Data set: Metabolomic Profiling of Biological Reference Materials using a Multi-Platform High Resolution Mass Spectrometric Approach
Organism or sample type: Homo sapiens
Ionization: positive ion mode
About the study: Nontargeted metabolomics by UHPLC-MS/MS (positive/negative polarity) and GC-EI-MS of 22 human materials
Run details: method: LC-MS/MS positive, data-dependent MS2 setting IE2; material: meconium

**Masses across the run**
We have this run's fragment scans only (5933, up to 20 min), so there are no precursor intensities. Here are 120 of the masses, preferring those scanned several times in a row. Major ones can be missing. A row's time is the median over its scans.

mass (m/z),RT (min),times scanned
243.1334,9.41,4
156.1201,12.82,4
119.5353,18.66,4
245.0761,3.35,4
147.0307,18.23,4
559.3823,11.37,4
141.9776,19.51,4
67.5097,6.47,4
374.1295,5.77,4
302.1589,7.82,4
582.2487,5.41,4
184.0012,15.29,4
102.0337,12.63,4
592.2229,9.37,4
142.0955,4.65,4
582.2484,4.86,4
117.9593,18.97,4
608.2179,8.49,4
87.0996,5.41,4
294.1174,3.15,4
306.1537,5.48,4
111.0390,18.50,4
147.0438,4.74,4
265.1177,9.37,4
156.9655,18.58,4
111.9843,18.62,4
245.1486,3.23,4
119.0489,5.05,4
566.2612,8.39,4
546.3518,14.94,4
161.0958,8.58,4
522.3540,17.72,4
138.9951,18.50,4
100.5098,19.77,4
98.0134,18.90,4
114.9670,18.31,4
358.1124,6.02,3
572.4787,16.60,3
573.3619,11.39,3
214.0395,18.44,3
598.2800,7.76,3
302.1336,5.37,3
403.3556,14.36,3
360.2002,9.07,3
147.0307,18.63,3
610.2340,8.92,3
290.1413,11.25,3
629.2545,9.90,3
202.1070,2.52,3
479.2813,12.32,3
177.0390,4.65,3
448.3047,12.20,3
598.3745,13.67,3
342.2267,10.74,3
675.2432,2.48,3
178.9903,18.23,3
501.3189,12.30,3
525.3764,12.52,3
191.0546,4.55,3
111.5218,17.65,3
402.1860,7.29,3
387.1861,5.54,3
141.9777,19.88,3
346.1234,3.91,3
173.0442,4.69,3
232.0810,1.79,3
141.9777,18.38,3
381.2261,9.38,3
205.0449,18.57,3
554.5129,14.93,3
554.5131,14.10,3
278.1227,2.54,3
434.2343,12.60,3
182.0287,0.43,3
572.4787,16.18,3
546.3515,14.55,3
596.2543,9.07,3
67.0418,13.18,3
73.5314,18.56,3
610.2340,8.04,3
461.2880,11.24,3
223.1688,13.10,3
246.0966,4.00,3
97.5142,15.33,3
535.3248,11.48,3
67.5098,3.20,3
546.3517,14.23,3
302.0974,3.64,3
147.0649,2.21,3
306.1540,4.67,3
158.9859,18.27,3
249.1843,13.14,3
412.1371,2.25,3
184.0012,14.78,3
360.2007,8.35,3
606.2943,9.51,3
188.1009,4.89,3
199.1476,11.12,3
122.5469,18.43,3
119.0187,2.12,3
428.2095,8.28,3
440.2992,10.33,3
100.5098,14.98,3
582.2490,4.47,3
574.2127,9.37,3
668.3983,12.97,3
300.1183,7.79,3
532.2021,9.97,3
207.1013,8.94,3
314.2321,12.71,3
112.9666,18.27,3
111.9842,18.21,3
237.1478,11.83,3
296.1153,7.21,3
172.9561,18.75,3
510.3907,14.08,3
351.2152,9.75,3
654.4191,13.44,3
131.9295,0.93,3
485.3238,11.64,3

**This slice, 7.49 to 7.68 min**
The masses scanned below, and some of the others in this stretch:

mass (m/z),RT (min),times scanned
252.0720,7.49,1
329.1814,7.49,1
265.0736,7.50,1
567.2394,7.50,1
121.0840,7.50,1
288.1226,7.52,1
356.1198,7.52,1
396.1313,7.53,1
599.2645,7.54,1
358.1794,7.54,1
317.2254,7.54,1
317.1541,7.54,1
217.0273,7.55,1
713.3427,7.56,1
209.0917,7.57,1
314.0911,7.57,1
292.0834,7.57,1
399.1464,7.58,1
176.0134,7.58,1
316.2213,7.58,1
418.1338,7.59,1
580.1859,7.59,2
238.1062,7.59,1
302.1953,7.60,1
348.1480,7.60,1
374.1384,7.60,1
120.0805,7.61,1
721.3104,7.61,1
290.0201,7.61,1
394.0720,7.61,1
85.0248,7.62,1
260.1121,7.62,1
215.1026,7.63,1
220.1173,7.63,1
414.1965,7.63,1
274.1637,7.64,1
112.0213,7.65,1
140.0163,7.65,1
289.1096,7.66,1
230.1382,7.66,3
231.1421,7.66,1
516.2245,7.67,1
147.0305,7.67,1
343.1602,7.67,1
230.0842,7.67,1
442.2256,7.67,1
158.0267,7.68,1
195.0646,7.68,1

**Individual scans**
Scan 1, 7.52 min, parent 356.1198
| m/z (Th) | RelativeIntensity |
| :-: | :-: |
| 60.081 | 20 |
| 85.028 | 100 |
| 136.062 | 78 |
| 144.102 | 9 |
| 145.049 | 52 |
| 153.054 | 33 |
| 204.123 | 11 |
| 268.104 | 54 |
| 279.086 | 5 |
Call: Ranked ion formulas (unconfirmed): C13H18N5O7+ 0.58. The first would be C13H17N5O7 as [M+H]+. If C13H18N5O7+: assigned ions: 268.104 C10H14N5O4+, 153.054 C8H9O3+, 145.049 C6H9O4+, 144.102 C7H14NO2+, 136.062 C5H6N5+, 85.028 C4H5O2+, 60.081 C3H10N+.

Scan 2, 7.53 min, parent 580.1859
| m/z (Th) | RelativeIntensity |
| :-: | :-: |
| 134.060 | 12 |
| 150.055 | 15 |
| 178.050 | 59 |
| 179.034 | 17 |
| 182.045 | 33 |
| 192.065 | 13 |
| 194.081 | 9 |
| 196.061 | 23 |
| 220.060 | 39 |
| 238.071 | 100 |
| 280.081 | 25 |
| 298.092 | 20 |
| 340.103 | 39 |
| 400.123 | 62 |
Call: Ion formula C23H34NO16+; adduct and structure open. Class: Carboxylic acids and derivatives.
Annotated peaks:
  400.123 = C17H22NO10+
  340.103 = C15H18NO8+
  298.092 = C13H16NO7+
  280.081 = C13H14NO6+
  238.071 = C11H12NO5+
  220.060 = C11H10NO4+
  196.061 = C9H10NO4+
  194.081 = C10H12NO3+
  192.065 = C10H10NO3+
  182.045 = C8H8NO4+
  179.034 = C9H7O4+
  178.050 = C9H8NO3+
  150.055 = C8H8NO2+
  134.060 = C8H8NO+

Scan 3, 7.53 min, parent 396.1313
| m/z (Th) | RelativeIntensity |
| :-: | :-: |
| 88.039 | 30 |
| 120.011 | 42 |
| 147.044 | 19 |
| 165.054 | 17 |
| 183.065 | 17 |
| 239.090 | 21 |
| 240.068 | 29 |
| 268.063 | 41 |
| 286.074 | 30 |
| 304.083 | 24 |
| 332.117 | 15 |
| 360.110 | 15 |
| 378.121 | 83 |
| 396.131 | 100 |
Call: Neutral losses: H2O to 378.121, 2 H2O to 360.110. Ranked ion formulas (unconfirmed): C15H26NO9S+ 0.54. If C15H26NO9S+: fragments: 378.121 C15H24NO8S+, 360.110 C15H22NO7S+, 332.117 C14H22NO6S+, 286.074 C12H16NO5S+, 268.063 C12H14NO4S+, 239.090 C12H15O5+, 183.065 C9H11O4+, 165.054 C9H9O3+, 147.044 C9H7O2+, 120.011 C3H6NO2S+, 88.039 C3H6NO2+.

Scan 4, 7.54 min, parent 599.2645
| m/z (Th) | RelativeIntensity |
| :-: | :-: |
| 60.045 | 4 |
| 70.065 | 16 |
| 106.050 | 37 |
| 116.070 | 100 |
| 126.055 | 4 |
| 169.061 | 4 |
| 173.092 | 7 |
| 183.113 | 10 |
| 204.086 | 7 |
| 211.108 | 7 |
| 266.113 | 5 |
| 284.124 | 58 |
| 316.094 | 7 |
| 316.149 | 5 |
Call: Small ions: 173.092 C7H13N2O3+, 116.070 C5H10NO2+, 106.050 C3H8NO3+, 70.065 C4H8N+. Possible markers: 70.065 (proline immonium).

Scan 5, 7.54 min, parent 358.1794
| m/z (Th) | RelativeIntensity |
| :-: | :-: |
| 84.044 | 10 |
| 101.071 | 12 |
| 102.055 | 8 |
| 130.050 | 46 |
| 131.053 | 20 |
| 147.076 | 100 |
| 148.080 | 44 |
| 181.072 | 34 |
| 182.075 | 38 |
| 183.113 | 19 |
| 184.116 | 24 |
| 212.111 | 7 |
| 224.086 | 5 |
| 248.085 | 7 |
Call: Small ions: 147.076 C5H11N2O3+, 130.050 C5H8NO3+, 102.055 C4H8NO2+, 101.071 C4H9N2O+, 84.044 C4H6NO+.

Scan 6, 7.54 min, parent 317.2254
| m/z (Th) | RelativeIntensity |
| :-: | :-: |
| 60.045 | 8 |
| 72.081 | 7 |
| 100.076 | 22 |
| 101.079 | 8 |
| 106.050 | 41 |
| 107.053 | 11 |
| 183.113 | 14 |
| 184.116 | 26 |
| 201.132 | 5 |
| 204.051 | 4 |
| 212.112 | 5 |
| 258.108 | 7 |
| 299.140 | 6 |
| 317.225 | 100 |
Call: Small ions: 106.050 C3H8NO3+, 100.076 C5H10NO+, 72.081 C4H10N+, 60.045 C2H6NO+.

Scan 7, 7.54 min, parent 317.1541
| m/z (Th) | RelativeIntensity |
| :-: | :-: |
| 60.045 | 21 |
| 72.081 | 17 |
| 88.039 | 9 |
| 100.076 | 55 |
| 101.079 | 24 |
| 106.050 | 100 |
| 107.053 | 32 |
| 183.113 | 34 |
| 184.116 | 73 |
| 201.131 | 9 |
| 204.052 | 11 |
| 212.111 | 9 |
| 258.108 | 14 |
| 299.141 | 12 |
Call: Small ions: 106.050 C3H8NO3+, 100.076 C5H10NO+, 88.039 C3H6NO2+, 72.081 C4H10N+, 60.045 C2H6NO+.

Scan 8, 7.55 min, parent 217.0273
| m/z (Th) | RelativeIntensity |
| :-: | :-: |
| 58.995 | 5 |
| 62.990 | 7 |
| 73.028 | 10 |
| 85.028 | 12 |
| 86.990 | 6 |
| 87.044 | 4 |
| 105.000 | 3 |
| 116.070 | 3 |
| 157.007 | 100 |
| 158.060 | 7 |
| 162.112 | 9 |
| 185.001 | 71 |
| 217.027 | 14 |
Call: Ion C7H9N2O4S+, likely [M+H]+ of C7H8N2O4S; structure open.
Annotated peaks:
  217.027 = precursor
  185.001 = C6H5N2O3S+
  157.007 = C5H5N2O2S+
  86.990 = C3H3OS+
  85.028 = C4H5O2+
  73.028 = C3H5O2+
  62.990 = CH3OS+
  58.995 = C2H3S+

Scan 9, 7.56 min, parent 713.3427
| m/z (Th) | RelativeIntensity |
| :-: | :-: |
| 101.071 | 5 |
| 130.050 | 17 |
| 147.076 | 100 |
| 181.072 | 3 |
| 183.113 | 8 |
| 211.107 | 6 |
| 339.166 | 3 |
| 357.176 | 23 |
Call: Small ions: 147.076 C5H11N2O3+, 130.050 C5H8NO3+. Ranked ion formulas (unconfirmed): C29H53N4O16+ 0.11.

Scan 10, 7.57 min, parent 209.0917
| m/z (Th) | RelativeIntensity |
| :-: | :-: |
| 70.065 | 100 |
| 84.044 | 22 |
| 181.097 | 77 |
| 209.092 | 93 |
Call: Ion formula C10H13N2O3+; adduct and structure open. Class: Carboxylic acids and derivatives.
Annotated peaks:
  209.092 = precursor
  181.097 = C9H13N2O2+
  84.044 = C4H6NO+
  70.065 = C4H8N+
Ranked candidates:
  1,7-diazatricyclo[7.3.0.03,7]dodecane-2,6,8-trione, O=C1C2CCC(=O)N2C(=O)C2CCCN12 as [M+H]+, p=21%
  Cyclo(Pro-Glu), O=C(O)CCC1NC(=O)C2CCCN2C1=O as [M+H-H2O]+, p=10%
  PyroGlu-Pro, O=C1CCC(C(=O)N2CCCC2C(=O)O)N1 as [M+H-H2O]+, p=6%
  something else, p=63%

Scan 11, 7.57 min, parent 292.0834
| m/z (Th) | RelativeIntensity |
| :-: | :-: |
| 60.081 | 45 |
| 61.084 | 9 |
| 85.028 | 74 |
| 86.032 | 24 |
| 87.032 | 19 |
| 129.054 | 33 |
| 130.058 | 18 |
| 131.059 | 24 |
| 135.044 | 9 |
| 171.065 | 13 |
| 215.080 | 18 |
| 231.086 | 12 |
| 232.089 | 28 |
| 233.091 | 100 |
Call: Small ions: 129.054 C6H9O3+, 85.028 C4H5O2+, 60.081 C3H10N+. Possible markers: 85.028 (the acylcarnitine marker).

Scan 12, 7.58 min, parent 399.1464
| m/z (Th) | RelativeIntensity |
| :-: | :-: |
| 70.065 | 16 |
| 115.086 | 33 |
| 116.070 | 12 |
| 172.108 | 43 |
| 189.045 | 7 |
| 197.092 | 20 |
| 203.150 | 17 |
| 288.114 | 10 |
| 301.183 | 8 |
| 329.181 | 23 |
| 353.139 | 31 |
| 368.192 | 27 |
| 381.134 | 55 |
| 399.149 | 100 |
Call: [M+H]+ of C20H19FN4O4; best candidate, uncertain: Finafloxacin, N#Cc1c(N2CC3NCCOC3C2)c(F)cc2c(=O)c(C(=O)O)cn(C3CC3)c12. Class: Quinolines and derivatives.
Annotated peaks:
  399.149 = precursor
  381.134 = C20H18FN4O3+
  353.139 = C19H18FN4O2+
  197.092 = C9H13N2O3+
  172.108 = C7H14N3O2+
  116.070 = C5H10NO2+
  115.086 = C5H11N2O+
  70.065 = C4H8N+
Ranked candidates for C20H19FN4O4 [M+H]+:
  Finafloxacin, N#Cc1c(N2CC3NCCOC3C2)c(F)cc2c(=O)c(C(=O)O)cn(C3CC3)c12, p=58%
  something else, p=42%

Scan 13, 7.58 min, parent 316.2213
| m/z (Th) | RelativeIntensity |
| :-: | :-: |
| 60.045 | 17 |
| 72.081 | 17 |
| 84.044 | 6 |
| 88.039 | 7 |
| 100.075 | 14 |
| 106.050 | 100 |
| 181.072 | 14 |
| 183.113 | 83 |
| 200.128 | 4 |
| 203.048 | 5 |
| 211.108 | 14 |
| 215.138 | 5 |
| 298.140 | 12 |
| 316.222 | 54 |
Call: Small ions: 106.050 C3H8NO3+, 100.075 C5H10NO+, 88.039 C3H6NO2+, 84.044 C4H6NO+, 72.081 C4H10N+, 60.045 C2H6NO+. Ranked ion formulas (unconfirmed): C15H30N3O4+ 0.41.

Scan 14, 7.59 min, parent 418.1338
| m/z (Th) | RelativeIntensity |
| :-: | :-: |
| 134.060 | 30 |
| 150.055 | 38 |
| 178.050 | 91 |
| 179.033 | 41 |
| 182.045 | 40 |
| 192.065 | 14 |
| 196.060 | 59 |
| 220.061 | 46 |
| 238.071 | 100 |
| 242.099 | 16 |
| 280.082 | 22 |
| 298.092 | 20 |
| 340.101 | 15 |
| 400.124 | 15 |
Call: Ion formula C17H24NO11+; adduct and structure open.
Annotated peaks:
  400.124 = C17H22NO10+
  340.101 = C15H18NO8+
  298.092 = C13H16NO7+
  280.082 = C13H14NO6+
  238.071 = C11H12NO5+
  220.061 = C11H10NO4+
  196.060 = C9H10NO4+
  192.065 = C10H10NO3+
  182.045 = C8H8NO4+
  179.033 = C9H7O4+
  178.050 = C9H8NO3+
  150.055 = C8H8NO2+
  134.060 = C8H8NO+

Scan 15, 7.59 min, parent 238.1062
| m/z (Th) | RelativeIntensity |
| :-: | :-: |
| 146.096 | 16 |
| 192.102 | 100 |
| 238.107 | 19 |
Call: Ion C12H16NO4+, likely [M+H]+ of C12H15NO4; structure open. Class: Carboxylic acids and derivatives.
Annotated peaks:
  238.107 = precursor
  192.102 = C11H14NO2+
  146.096 = C10H12N+

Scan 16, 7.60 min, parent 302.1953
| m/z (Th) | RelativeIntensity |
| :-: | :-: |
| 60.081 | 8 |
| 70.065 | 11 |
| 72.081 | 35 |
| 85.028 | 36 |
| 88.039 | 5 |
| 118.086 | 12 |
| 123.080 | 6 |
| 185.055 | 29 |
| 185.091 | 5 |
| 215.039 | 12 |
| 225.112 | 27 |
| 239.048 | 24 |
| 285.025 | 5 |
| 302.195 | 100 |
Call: Fragments are those of a acylcarnitine. Mass fits CAR 8:1;O, C15H27NO5, as [M+H]+.
Annotated peaks:
  302.195 = precursor
  225.112 = C12H17O4+
  123.080 = C8H11O+
  118.086 = C5H12NO2+
  88.039 = C3H6NO2+
  85.028 = C4H5O2+
  72.081 = C4H10N+
  70.065 = C4H8N+
  60.081 = C3H10N+

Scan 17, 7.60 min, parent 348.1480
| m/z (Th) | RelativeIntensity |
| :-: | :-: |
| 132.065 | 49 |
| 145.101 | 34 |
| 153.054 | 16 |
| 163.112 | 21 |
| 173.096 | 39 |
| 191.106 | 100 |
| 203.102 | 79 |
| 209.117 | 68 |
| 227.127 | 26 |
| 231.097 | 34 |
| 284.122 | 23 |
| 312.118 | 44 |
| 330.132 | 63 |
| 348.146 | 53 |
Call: Ion C15H26NO6S+, likely [M+H]+ of C15H25NO6S; structure open.
Annotated peaks:
  348.146 = precursor
  227.127 = C12H19O4+
  209.117 = C12H17O3+
  191.106 = C12H15O2+
  173.096 = C12H13O+
  163.112 = C11H15O+
  153.054 = C8H9O3+
  145.101 = C11H13+
  132.065 = C5H10NO3+

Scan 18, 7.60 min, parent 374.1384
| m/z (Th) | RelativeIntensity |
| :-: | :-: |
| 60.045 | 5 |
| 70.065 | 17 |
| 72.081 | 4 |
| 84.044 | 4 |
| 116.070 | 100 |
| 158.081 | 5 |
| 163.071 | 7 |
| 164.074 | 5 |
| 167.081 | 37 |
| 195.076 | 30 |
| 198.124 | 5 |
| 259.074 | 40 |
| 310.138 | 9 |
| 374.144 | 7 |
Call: Ion C15H24N3O6S+, likely [M+H]+ of C15H23N3O6S; structure open.
Annotated peaks:
  259.074 = C10H15N2O4S+
  198.124 = C9H16N3O2+
  195.076 = C9H11N2O3+
  167.081 = C8H11N2O2+
  164.074 = C6H14NO2S+
  163.071 = C5H11N2O4+
  158.081 = C7H12NO3+
  116.070 = C5H10NO2+
  84.044 = C4H6NO+
  72.081 = C4H10N+
  70.065 = C4H8N+
  60.045 = C2H6NO+
Ranked candidates:
  CS(=O)CCC(NC(=O)C1CCC(=O)N1)C(=O)N1CCCC1C(=O)O as [M+H]+ (in silico), p=13%
  CS(=O)CCC(NC(=O)C(N)CCC(=O)O)C(=O)N1CCCC1C(=O)O as [M+H-H2O]+ (in silico), p=6%
  something else, p=81%

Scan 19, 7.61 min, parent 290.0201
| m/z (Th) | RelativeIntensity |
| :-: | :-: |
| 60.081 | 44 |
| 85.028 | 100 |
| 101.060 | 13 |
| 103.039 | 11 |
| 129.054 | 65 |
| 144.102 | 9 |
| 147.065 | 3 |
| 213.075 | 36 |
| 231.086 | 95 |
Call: Small ions: 85.028 C4H5O2+, 60.081 C3H10N+. Possible markers: 85.028 (the acylcarnitine marker).

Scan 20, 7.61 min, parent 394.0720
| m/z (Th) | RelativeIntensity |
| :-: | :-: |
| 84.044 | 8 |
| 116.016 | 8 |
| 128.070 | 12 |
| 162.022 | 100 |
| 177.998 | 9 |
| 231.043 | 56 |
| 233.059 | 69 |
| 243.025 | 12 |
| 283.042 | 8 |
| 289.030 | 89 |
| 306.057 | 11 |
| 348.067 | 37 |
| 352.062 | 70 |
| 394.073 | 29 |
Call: Neutral losses: C2H2O to 352.062, CH2O2 to 348.067. Small ions: 128.070 C6H10NO2+, 84.044 C4H6NO+. Ranked ion formulas (unconfirmed): C13H20N3O7S2+ 0.14.

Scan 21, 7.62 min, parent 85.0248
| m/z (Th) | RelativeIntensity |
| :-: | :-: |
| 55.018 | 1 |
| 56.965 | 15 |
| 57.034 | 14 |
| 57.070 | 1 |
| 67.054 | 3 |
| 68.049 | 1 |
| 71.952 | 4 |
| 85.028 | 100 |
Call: Unknown.

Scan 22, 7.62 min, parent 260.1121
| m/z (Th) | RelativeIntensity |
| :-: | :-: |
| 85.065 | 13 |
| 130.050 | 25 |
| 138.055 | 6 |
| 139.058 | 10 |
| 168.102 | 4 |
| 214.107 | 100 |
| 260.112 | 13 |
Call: Ion C11H18NO6+, likely [M+H]+ of C11H17NO6; structure open. Class: Carboxylic acids and derivatives.
Annotated peaks:
  260.112 = precursor
  214.107 = C10H16NO4+
  138.055 = C7H8NO2+
  130.050 = C5H8NO3+
  85.065 = C5H9O+

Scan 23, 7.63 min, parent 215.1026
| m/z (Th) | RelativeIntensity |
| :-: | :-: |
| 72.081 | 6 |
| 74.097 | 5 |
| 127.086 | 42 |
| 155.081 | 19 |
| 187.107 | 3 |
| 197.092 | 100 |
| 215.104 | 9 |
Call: Ion C9H15N2O4+, likely [M+H]+ of C9H14N2O4; structure open. Class: Carboxylic acids and derivatives.
Annotated peaks:
  215.104 = precursor
  197.092 = C9H13N2O3+
  155.081 = C7H11N2O2+
  127.086 = C6H11N2O+
  74.097 = C4H12N+
  72.081 = C4H10N+
Ranked candidates for C9H14N2O4 [M+H]+:
  Cairomycin A, CC(C)C1NC(=O)C(CC(=O)O)NC1=O, p=10%
  something else, p=90%

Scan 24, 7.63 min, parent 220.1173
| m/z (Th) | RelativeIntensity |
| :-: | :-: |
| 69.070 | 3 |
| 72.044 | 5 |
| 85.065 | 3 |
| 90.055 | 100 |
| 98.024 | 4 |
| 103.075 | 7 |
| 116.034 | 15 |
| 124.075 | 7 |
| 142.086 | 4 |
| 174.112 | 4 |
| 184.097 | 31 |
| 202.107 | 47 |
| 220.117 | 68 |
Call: pantothenic acid, C9H17NO5, [M+H]+, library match (level 2). SMILES CC(C)(CO)C(O)C(=O)NCCC(=O)O Isomers are not excluded. Compound class: Organooxygen compounds.
Annotated peaks:
  220.117 = precursor
  202.107 = C9H16NO4+
  184.097 = C9H14NO3+
  174.112 = C8H16NO3+
  142.086 = C7H12NO2+
  124.075 = C7H10NO+
  116.034 = C4H6NO3+ from *C(=O)NCCC(=O)O
  103.075 = C5H11O2+ from *C(O)C(C)(C)CO
  98.024 = C4H4NO2+
  90.055 = C3H8NO2+
  85.065 = C5H9O+
  72.044 = C3H6NO+
  69.070 = C5H9+

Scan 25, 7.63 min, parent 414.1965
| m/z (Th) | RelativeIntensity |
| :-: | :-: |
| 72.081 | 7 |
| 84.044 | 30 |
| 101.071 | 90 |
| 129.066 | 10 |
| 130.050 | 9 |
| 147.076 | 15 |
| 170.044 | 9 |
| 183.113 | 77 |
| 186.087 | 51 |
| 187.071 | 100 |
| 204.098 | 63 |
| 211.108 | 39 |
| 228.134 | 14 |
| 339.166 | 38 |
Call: Neutral losses: C2H5NO2 to 339.166. Small ions: 147.076 C5H11N2O3+, 130.050 C5H8NO3+, 129.066 C5H9N2O2+, 101.071 C4H9N2O+, 84.044 C4H6NO+, 72.081 C4H10N+. Possible markers: 84.044 (glutamate or glutamine fragment). Ranked ion formulas (unconfirmed): C17H28N5O7+ 0.14.

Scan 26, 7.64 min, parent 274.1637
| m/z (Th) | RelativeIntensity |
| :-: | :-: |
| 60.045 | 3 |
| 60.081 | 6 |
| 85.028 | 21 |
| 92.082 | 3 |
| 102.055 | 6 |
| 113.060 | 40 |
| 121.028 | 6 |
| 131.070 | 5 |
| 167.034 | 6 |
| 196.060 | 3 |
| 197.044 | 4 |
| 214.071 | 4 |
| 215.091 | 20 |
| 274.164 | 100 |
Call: acylcarnitine; CAR 6:1;O; C13H23NO5; [M+H]+. Only the carbons, unsaturation and extra oxygens of the chain are known.
Annotated peaks:
  274.164 = precursor
  215.091 = C10H15O5+
  131.070 = C6H11O3+
  121.028 = C7H5O2+
  113.060 = C6H9O2+
  102.055 = C4H8NO2+
  85.028 = C4H5O2+
  60.081 = C3H10N+
  60.045 = C2H6NO+

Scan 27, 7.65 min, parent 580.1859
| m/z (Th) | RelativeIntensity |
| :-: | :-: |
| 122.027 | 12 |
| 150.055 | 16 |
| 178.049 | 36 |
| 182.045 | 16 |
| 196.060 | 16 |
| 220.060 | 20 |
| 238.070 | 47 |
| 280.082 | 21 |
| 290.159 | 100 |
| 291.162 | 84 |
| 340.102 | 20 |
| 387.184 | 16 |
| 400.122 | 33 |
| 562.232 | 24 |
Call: Best ion formula, uncertain: C23H34NO16+.
Annotated peaks:
  400.122 = C17H22NO10+
  340.102 = C15H18NO8+
  291.162 = C20H21NO+•
  290.159 = C13H24NO6+
  280.082 = C13H14NO6+
  238.070 = C11H12NO5+
  220.060 = C11H10NO4+
  196.060 = C9H10NO4+
  182.045 = C8H8NO4+
  178.049 = C9H8NO3+
  150.055 = C8H8NO2+

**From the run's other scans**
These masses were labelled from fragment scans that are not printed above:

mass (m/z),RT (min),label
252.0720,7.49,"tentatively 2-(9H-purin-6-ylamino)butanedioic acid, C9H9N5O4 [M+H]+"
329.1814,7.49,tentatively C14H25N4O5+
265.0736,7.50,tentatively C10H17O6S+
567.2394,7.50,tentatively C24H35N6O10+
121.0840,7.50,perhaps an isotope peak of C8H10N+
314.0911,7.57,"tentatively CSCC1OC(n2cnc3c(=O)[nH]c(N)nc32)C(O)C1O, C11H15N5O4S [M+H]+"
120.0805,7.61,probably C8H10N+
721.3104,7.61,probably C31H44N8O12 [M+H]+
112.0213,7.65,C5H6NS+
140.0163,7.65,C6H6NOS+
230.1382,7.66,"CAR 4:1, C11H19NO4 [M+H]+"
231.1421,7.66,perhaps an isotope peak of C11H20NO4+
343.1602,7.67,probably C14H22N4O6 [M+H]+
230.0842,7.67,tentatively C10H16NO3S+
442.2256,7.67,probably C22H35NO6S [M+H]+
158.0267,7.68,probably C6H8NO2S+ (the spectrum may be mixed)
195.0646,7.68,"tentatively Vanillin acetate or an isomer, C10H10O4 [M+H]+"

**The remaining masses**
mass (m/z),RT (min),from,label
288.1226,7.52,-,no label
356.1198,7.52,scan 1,no label
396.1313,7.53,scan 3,no label
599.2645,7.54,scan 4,no label
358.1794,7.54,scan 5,no label
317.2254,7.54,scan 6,no label
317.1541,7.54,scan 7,no label
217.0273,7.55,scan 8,probably C7H8N2O4S [M+H]+
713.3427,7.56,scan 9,no label
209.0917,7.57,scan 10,C10H13N2O3+
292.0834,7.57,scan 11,no label
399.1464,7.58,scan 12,"tentatively Finafloxacin, C20H19FN4O4 [M+H]+"
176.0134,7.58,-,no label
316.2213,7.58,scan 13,no label
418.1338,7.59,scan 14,C17H24NO11+
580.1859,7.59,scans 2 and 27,C23H34NO16+
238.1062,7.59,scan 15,probably C12H15NO4 [M+H]+
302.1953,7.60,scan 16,"CAR 8:1;O, C15H27NO5 [M+H]+"
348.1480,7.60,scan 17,probably C15H25NO6S [M+H]+
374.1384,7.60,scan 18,probably C15H23N3O6S [M+H]+
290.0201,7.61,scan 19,no label
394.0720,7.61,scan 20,no label
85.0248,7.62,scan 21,no label
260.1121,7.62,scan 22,probably C11H17NO6 [M+H]+
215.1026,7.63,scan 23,probably C9H14N2O4 [M+H]+
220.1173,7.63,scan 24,"putatively pantothenic acid, C9H17NO5 [M+H]+"
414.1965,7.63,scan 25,no label
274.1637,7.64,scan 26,"CAR 6:1;O, C13H23NO5 [M+H]+"
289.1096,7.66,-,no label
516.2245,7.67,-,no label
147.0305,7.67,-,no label